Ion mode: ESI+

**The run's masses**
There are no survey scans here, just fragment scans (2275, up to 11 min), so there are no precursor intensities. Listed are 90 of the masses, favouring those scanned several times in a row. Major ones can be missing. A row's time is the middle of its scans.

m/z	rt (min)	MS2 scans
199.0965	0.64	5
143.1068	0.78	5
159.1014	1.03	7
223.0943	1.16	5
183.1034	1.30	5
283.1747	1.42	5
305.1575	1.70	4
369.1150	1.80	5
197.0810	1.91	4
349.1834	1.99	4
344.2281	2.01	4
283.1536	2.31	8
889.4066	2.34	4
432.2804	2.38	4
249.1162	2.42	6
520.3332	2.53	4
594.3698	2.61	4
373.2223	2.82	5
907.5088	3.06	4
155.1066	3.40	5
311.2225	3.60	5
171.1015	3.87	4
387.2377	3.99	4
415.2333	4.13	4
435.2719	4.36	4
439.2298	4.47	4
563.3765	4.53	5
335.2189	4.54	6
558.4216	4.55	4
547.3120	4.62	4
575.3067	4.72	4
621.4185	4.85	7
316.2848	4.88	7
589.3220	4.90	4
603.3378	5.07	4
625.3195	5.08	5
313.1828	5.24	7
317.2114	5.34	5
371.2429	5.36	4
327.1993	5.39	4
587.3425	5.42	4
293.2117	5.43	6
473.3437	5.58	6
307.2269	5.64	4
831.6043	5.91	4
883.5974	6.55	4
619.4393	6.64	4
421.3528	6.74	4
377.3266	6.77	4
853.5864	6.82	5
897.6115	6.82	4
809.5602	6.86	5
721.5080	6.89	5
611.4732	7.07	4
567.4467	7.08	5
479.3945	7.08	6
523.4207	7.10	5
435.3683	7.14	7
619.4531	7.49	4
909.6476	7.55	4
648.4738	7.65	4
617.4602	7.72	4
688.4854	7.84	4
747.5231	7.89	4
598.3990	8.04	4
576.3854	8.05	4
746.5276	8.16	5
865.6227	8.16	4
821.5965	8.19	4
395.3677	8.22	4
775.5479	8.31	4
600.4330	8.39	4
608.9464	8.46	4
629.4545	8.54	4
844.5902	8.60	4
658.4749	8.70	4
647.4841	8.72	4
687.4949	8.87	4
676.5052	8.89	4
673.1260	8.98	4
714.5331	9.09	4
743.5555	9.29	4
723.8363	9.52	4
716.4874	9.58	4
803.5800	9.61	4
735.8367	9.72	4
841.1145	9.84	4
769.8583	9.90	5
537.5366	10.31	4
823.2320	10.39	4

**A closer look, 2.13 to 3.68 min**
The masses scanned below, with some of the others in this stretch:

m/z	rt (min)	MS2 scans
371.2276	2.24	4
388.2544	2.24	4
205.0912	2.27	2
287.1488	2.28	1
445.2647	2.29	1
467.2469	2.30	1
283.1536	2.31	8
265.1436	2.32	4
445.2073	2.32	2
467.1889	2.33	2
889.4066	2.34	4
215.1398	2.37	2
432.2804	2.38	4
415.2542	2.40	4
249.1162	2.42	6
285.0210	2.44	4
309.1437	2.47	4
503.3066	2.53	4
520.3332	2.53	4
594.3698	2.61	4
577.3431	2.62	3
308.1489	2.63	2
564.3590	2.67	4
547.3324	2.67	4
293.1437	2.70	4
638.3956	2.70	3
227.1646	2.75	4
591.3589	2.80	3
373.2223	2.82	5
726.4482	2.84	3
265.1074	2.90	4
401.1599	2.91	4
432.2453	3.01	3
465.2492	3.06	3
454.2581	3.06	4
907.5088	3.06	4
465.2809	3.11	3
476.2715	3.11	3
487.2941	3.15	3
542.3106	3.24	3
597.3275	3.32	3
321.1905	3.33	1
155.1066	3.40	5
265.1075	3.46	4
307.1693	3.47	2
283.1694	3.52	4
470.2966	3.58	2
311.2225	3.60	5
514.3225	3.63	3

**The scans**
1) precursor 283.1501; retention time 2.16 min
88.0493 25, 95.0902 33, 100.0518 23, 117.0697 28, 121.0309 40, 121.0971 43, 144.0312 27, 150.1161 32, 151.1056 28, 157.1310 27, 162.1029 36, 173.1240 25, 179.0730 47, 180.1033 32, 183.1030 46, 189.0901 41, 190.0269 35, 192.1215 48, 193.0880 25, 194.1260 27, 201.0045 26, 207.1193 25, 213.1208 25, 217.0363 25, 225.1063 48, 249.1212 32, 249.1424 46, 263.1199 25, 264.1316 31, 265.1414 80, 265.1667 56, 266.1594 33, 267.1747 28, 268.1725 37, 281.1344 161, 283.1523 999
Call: Ion formula probably C13H24NaO5+. A better scan would help confirm this.

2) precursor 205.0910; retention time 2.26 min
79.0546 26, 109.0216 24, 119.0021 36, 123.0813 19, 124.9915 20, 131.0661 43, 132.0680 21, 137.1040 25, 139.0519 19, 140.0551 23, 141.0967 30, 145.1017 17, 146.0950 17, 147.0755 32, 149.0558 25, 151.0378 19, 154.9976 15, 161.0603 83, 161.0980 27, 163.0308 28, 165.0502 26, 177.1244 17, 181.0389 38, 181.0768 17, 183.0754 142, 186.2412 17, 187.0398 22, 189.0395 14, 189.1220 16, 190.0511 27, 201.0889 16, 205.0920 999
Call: Fragments with one fitting formula: 145.1017 C11H13+. Formula: undetermined. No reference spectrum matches.

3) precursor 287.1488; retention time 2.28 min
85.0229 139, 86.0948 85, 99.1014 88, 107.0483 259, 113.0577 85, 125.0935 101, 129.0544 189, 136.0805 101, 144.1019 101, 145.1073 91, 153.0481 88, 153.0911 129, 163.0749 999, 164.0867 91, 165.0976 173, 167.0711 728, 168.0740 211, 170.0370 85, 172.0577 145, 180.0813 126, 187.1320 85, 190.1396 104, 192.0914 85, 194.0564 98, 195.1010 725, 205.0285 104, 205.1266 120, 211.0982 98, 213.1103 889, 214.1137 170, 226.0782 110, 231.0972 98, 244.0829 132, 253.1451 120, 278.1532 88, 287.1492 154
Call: Ion formula probably C14H23O6+. A better scan would help confirm this.

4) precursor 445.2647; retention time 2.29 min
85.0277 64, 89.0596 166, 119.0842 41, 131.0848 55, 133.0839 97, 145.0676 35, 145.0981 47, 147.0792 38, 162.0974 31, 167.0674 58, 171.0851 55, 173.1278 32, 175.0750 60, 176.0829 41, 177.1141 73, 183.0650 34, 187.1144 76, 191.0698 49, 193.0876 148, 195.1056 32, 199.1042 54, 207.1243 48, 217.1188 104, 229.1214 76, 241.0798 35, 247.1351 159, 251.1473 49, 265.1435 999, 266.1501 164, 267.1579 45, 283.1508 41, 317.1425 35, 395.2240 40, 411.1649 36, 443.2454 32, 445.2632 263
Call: The ion is C19H41O11+. A better scan would help confirm this. Much of the strong signal is not assigned to this ion.

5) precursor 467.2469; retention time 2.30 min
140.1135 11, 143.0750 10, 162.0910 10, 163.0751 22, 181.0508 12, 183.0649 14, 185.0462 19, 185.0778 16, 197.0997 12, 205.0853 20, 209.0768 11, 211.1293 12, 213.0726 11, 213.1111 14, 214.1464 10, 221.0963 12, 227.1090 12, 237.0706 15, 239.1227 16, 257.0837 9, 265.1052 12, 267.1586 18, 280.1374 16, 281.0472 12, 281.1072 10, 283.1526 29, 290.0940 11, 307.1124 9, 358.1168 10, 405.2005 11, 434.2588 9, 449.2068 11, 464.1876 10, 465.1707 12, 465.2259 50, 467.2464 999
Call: Ion formula probably C19H40NaO11+. Another ion of the same compound would help confirm this.

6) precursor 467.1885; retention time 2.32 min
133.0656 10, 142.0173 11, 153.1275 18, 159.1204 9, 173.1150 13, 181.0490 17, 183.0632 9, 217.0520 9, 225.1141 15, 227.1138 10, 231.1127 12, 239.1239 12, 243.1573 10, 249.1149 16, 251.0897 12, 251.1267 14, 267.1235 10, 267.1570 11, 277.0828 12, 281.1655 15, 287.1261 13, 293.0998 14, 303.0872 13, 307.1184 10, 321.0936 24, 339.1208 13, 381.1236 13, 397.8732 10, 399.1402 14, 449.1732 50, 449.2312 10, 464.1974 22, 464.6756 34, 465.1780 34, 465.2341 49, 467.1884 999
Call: Ion formula probably C21H32NaO10+.

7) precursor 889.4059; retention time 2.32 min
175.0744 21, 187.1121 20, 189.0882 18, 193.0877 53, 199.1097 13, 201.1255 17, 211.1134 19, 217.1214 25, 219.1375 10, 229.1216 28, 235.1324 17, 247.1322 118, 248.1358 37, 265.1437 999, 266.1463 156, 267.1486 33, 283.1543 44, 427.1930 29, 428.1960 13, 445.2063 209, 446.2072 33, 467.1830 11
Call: Ion formula probably C42H65O20+. Estimated probability 0.68.
Fragment ions:
  445.2063 = C21H33O10+
  283.1543 = C15H23O5+
  265.1437 = C15H21O4+
  247.1322 = C15H19O3+

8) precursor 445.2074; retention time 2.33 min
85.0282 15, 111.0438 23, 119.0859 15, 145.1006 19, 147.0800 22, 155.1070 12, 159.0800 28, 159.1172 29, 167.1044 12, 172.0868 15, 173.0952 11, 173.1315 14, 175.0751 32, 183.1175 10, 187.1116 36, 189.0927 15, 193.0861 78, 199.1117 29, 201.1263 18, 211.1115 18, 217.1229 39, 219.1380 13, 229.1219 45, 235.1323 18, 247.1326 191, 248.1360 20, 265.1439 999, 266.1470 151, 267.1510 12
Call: C21H32O10, [M+H]+, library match (level 2). SMILES CC(C=CC1(O)C2(C)COC1(C)CC(OC1OC(CO)C(O)C(O)C1O)C2)=CC(=O)O Stereochemistry is not determined. Compound class: Prenol lipids.
Fragment ions:
  265.1439 = C15H21O4+
  247.1326 = C15H19O3+
  235.1323 = C14H19O3+
  229.1219 = C15H17O2+
  217.1229 = C14H17O2+
  211.1115 = C15H15O+
  199.1117 = C14H15O+
  193.0861 = C11H13O3+
  187.1116 = C13H15O+
  155.1070 = C9H15O2+
  111.0438 = C6H7O2+
  85.0282 = C4H5O2+

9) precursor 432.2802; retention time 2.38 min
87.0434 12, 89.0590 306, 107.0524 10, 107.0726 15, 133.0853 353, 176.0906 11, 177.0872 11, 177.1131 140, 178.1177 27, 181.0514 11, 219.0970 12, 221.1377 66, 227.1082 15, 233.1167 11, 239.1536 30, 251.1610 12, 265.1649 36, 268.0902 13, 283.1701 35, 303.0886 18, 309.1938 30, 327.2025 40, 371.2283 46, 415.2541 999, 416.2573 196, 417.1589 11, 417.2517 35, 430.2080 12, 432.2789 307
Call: Likely Nonaethylene glycol, OCCOCCOCCOCCOCCOCCOCCOCCOCCO (C18H38O10, [M+NH4]+). Estimated probability 0.87. Likely class: Organooxygen compounds.
Fragment ions:
  432.2789 = C18H42NO10+ (precursor)
  415.2541 = C18H39O10+
  371.2283 = C16H35O9+ from *OCCOCCOCCOCCOCCOCCOCCOCCO
  221.1377 = C10H21O5+ from *CCOCCOCCOCCOCCO
  133.0853 = C6H13O3+ from *CCOCCOCCO
  89.0590 = C4H9O2+ from *CCOCCO
Ranked candidates for C18H38O10 [M+NH4]+:
  87% Nonaethylene glycol, OCCOCCOCCOCCOCCOCCOCCOCCOCCO
  13% none of these

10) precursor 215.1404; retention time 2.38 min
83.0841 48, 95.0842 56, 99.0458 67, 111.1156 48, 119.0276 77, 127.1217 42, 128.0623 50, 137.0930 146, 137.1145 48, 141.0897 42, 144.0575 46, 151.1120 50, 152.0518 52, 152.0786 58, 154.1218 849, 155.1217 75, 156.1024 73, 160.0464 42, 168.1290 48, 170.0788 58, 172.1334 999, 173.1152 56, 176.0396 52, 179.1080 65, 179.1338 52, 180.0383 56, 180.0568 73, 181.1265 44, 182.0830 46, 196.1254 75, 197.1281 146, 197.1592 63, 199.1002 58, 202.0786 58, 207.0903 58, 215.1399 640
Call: Neutral losses: C6H6 to 137.0930. Fragments with one fitting formula: 172.1334 C9H18NO2+, 156.1024 C8H14NO2+, 151.1120 C10H15O+. Formula: undetermined. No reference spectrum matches.

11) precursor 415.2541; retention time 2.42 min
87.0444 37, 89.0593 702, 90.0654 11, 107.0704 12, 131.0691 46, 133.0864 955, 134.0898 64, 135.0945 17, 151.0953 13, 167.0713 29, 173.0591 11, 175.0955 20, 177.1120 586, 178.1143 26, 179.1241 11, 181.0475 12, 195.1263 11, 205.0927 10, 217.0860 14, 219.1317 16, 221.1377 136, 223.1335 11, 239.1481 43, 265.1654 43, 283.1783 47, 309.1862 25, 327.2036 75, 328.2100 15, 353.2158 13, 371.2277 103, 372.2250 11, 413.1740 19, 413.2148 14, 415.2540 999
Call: Comes out with scan 9, and together they fit one molecule, C18H38O10, as [M+NH4]+ there and [M+H]+ here. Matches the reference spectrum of Nonaethylene glycol. Formula C18H38O10, ion [M+H]+, structure OCCOCCOCCOCCOCCOCCOCCOCCOCCO. Belongs to Organic oxygen compounds / Organooxygen compounds.
Fragment ions:
  415.2540 = C18H39O10+ (precursor)
  371.2277 = C16H35O9+
  353.2158 = C16H33O8+ from *CCOCCOCCOCCOCCOCCOCCOCCO
  265.1654 = C12H25O6+ from *CCOCCOCCOCCOCCOCCO
  239.1481 = C10H23O6+ from *OCCOCCOCCOCCOCCO
  221.1377 = C10H21O5+ from *CCOCCOCCOCCOCCO
  177.1120 = C8H17O4+ from *CCOCCOCCOCCO
  175.0955 = C8H15O4+
  133.0864 = C6H13O3+ from *CCOCCOCCO
  107.0704 = C4H11O3+ from *OCCOCCO
  89.0593 = C4H9O2+ from *CCOCCO
  87.0444 = C4H7O2+

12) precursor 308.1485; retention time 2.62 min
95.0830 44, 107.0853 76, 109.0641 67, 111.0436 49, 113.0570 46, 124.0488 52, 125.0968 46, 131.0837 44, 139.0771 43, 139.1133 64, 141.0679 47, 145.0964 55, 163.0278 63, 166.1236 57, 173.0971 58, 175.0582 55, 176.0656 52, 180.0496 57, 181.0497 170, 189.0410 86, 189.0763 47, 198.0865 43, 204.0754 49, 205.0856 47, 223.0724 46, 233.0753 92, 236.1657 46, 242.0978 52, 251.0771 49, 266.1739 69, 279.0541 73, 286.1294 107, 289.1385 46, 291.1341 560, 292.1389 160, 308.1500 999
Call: Fragments with one fitting formula: 145.0964 C6H13N2O2+, 125.0968 C8H13O+, 107.0853 C8H11+. Formula: undetermined. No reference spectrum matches.

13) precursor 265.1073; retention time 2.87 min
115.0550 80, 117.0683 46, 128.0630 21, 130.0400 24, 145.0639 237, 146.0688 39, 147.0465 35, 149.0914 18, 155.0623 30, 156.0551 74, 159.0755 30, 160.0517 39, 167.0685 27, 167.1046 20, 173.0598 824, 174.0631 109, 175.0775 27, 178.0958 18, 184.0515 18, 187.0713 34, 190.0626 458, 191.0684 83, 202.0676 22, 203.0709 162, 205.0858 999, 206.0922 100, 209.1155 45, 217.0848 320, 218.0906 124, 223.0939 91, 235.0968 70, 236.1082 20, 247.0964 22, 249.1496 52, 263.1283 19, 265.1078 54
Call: The ion is C14H17O5+. Estimated probability 1.00.
Fragment ions:
  265.1078 = C14H17O5+ (precursor)
  235.0968 = C13H15O4+
  205.0858 = C12H13O3+
  203.0709 = C12H11O3+
  190.0626 = C11H10O3+•
  173.0598 = C11H9O2+
  145.0639 = C10H9O+
  115.0550 = C9H7+

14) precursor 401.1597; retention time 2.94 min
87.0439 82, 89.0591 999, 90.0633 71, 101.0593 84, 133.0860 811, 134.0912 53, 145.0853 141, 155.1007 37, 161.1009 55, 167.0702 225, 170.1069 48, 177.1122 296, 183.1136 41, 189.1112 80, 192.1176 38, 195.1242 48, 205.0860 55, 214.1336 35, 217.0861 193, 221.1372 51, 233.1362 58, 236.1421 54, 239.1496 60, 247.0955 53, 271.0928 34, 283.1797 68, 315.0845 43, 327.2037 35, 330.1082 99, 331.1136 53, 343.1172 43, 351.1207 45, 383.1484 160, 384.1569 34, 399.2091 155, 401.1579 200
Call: The ion is C22H25O7+. Estimated probability 0.90.
Fragment ions:
  401.1579 = C22H25O7+ (precursor)
  383.1484 = C22H23O6+
  343.1172 = C19H19O6+
  247.0955 = C14H15O4+
  217.0861 = C13H13O3+
  205.0860 = C12H13O3+
  189.1112 = C9H17O4+
  177.1122 = C8H17O4+
  167.0702 = C9H11O3+
  145.0853 = C7H13O3+
  133.0860 = C6H13O3+
  101.0593 = C5H9O2+
  89.0591 = C4H9O2+
  87.0439 = C4H7O2+
Ranked candidates for C22H26O8 [M+H-H2O]+:
  13% syringaresinol, COc1cc(C2OCC3C(c4cc(OC)c(O)c(OC)c4)OCC23)cc(OC)c1O
  87% none of these

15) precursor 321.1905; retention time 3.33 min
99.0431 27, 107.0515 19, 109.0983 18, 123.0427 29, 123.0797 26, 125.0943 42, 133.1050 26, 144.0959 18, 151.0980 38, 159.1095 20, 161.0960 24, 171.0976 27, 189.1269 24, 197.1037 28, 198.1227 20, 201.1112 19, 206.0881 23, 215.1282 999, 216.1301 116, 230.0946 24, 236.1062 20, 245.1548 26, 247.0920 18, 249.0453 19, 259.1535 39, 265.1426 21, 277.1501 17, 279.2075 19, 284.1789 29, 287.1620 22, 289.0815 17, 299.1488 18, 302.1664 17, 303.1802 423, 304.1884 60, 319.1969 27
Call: Likely formula C15H28O7 ([M+H]+, ion C15H29O7+). Estimated probability 0.95.
Fragment ions:
  303.1802 = C15H27O6+
  215.1282 = C11H19O4+
Ranked candidates for C15H28O7 [M+H]+:
  20% O=C(O)CCCCCCCC(=O)OCCOCCOCCO (in silico)
  3% O=C(CCCCCCCC(=O)OCCOCCO)OCCO (in silico)
  77% none of these

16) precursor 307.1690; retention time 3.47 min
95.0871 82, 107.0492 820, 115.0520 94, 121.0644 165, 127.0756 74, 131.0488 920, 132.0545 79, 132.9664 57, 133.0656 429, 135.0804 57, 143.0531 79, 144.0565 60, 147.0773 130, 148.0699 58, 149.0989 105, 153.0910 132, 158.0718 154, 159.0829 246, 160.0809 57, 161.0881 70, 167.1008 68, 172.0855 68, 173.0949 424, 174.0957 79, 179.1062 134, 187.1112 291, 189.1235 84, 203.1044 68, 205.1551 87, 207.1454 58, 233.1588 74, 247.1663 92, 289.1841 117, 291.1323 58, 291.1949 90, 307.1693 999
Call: The ion is C21H23O2+. May be an in-source fragment. Estimated probability 0.93.
Fragment ions:
  307.1693 = C21H23O2+ (precursor)
  187.1112 = C13H15O+
  179.1062 = C11H15O2+
  158.0718 = C11H10O+•
  153.0910 = C9H13O2+
  135.0804 = C9H11O+
  133.0656 = C9H9O+
  131.0488 = C9H7O+
  127.0756 = C7H11O2+
  121.0644 = C8H9O+
  107.0492 = C7H7O+

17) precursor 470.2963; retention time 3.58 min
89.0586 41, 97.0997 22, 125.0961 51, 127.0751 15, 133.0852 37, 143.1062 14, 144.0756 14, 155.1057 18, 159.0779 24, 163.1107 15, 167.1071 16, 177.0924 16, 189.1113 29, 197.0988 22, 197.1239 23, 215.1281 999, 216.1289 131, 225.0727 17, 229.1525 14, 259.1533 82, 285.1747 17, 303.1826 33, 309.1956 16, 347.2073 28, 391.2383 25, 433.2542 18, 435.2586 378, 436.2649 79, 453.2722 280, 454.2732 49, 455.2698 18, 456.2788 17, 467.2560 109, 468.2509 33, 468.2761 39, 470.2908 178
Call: Likely formula C21H40O10 ([M+NH4]+, ion C21H44NO10+). Estimated probability 0.94.
Fragment ions:
  470.2908 = C21H44NO10+ (precursor)
  435.2586 = C21H39O9+
  215.1281 = C11H19O4+
  125.0961 = C8H13O+
Ranked candidates for C21H40O10 [M+NH4]+:
  17% O=C(O)CCCCCCCC(=O)OCCOCCOCCOCCOCCOCCO (in silico)
  83% none of these

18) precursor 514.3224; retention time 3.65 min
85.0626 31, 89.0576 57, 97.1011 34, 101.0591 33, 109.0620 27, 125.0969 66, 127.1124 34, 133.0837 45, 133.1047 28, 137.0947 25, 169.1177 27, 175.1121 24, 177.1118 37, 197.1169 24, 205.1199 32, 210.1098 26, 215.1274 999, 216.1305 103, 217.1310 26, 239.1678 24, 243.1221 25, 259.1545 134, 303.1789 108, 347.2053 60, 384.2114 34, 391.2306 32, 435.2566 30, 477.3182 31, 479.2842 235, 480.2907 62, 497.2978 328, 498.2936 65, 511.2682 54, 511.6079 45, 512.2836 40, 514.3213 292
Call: Likely formula C23H44O11 ([M+NH4]+, ion C23H48NO11+). Estimated probability 0.91.
Fragment ions:
  514.3213 = C23H48NO11+ (precursor)
  497.2978 = C23H45O11+
  479.2842 = C23H43O10+
  259.1545 = C13H23O5+
  215.1274 = C11H19O4+
  125.0969 = C8H13O+
Ranked candidates for C23H44O11 [M+NH4]+:
  20% O=C(O)CCCCCCCC(=O)OCCOCCOCCOCCOCCOCCOCCO (in silico)
  80% none of these

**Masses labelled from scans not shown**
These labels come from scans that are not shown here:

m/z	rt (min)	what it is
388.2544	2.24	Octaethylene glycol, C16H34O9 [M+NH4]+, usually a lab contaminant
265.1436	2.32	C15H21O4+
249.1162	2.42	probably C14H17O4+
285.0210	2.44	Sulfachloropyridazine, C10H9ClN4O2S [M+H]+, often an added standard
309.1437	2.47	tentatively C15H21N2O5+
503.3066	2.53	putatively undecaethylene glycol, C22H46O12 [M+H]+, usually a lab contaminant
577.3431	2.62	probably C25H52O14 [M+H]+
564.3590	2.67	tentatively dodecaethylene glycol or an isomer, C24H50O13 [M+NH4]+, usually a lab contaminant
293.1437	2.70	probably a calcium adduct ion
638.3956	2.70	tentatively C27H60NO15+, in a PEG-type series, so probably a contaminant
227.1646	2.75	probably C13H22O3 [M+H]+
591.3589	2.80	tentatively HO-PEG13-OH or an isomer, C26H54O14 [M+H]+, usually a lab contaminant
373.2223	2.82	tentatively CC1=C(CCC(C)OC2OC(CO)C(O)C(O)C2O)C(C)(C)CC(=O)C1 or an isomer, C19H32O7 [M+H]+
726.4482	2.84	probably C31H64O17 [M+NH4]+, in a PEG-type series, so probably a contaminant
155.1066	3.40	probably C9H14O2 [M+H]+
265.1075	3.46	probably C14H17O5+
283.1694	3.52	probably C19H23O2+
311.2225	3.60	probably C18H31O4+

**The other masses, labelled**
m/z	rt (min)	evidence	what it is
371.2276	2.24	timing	probably [M+H]+ of the molecule that gives 388.2544 (Octaethylene glycol), usually a lab contaminant
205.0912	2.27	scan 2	unknown
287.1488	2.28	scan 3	tentatively C14H23O6+
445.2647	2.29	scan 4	probably C19H41O11+ (the spectrum may be mixed)
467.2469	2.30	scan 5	tentatively C19H40NaO11+
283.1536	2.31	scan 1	tentatively C13H24NaO5+
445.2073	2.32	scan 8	putatively CC(C=CC1(O)C2(C)COC1(C)CC(OC1OC(CO)C(O)C(O)C1O)C2)=CC(=O)O or an isomer, C21H32O10 [M+H]+
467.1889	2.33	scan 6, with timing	probably [M+Na]+ of the molecule that gives 445.2073 (C21H32O10)
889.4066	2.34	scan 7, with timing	probably [2M+H]+ of the molecule that gives 445.2073 (C21H32O10)
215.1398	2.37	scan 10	unknown
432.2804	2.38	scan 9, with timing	probably [M+NH4]+ of the molecule that gives 415.2542 (putatively Nonaethylene glycol), usually a lab contaminant
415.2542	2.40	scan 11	putatively Nonaethylene glycol, C18H38O10 [M+H]+, usually a lab contaminant
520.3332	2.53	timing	probably [M+NH4]+ of the molecule that gives 503.3066 (putatively undecaethylene glycol), usually a lab contaminant
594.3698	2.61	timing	probably [M+NH4]+ of the molecule that gives 577.3431 (C25H52O14)
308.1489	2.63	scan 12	unknown
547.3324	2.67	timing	probably [M+H]+ of the molecule that gives 564.3590 (tentatively dodecaethylene glycol or an isomer), usually a lab contaminant
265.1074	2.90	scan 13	C14H17O5+
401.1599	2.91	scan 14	C22H25O7+
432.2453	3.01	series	probably a PEG-type polymer or detergent, one of a series 44.026 Da apart in neutral mass
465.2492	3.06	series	probably a PEG-type polymer or detergent, one of a series 44.026 Da apart in neutral mass
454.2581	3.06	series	probably a PEG-type polymer or detergent, one of a series 44.026 Da apart in neutral mass
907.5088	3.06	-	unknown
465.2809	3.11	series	probably a PEG-type polymer or detergent, one of a series 44.026 Da apart in neutral mass
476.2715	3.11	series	probably a PEG-type polymer or detergent, one of a series 44.026 Da apart in neutral mass
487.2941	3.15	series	probably a PEG-type polymer or detergent, one of a series 44.026 Da apart in neutral mass
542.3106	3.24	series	probably a PEG-type polymer or detergent, one of a series 44.026 Da apart in neutral mass
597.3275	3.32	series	probably a PEG-type polymer or detergent, one of a series 44.026 Da apart in neutral mass
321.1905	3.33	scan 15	probably C15H28O7 [M+H]+
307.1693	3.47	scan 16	probably C21H23O2+
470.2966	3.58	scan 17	probably C21H40O10 [M+NH4]+, in a PEG-type series, so probably a contaminant
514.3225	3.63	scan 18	probably C23H44O11 [M+NH4]+, in a PEG-type series, so probably a contaminant

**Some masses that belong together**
- At 2.24 min, 2 masses probably come from one molecule, Octaethylene glycol (C16H34O9), usually a lab contaminant: 388.2544 [M+NH4]+ and 371.2276 [M+H]+.
- At 2.32 min, 3 masses probably come from one molecule, putatively CC(C=CC1(O)C2(C)COC1(C)CC(OC1OC(CO)C(O)C(O)C1O)C2)=CC(=O)O or an isomer (C21H32O10): 445.2073 [M+H]+, 467.1889 [M+Na]+ and 889.4066 [2M+H]+.
- At 2.40 min, 2 masses probably come from one molecule, putatively Nonaethylene glycol (C18H38O10), usually a lab contaminant: 415.2542 [M+H]+ and 432.2804 [M+NH4]+.
- At 2.53 min, 2 masses probably come from one molecule, putatively undecaethylene glycol (C22H46O12), usually a lab contaminant: 503.3066 [M+H]+ and 520.3332 [M+NH4]+.
- At 2.62 min, 2 masses probably come from one molecule, C25H52O14: 577.3431 [M+H]+ and 594.3698 [M+NH4]+.
- At 2.67 min, 2 masses probably come from one molecule, tentatively dodecaethylene glycol or an isomer (C24H50O13), usually a lab contaminant: 564.3590 [M+NH4]+ and 547.3324 [M+H]+.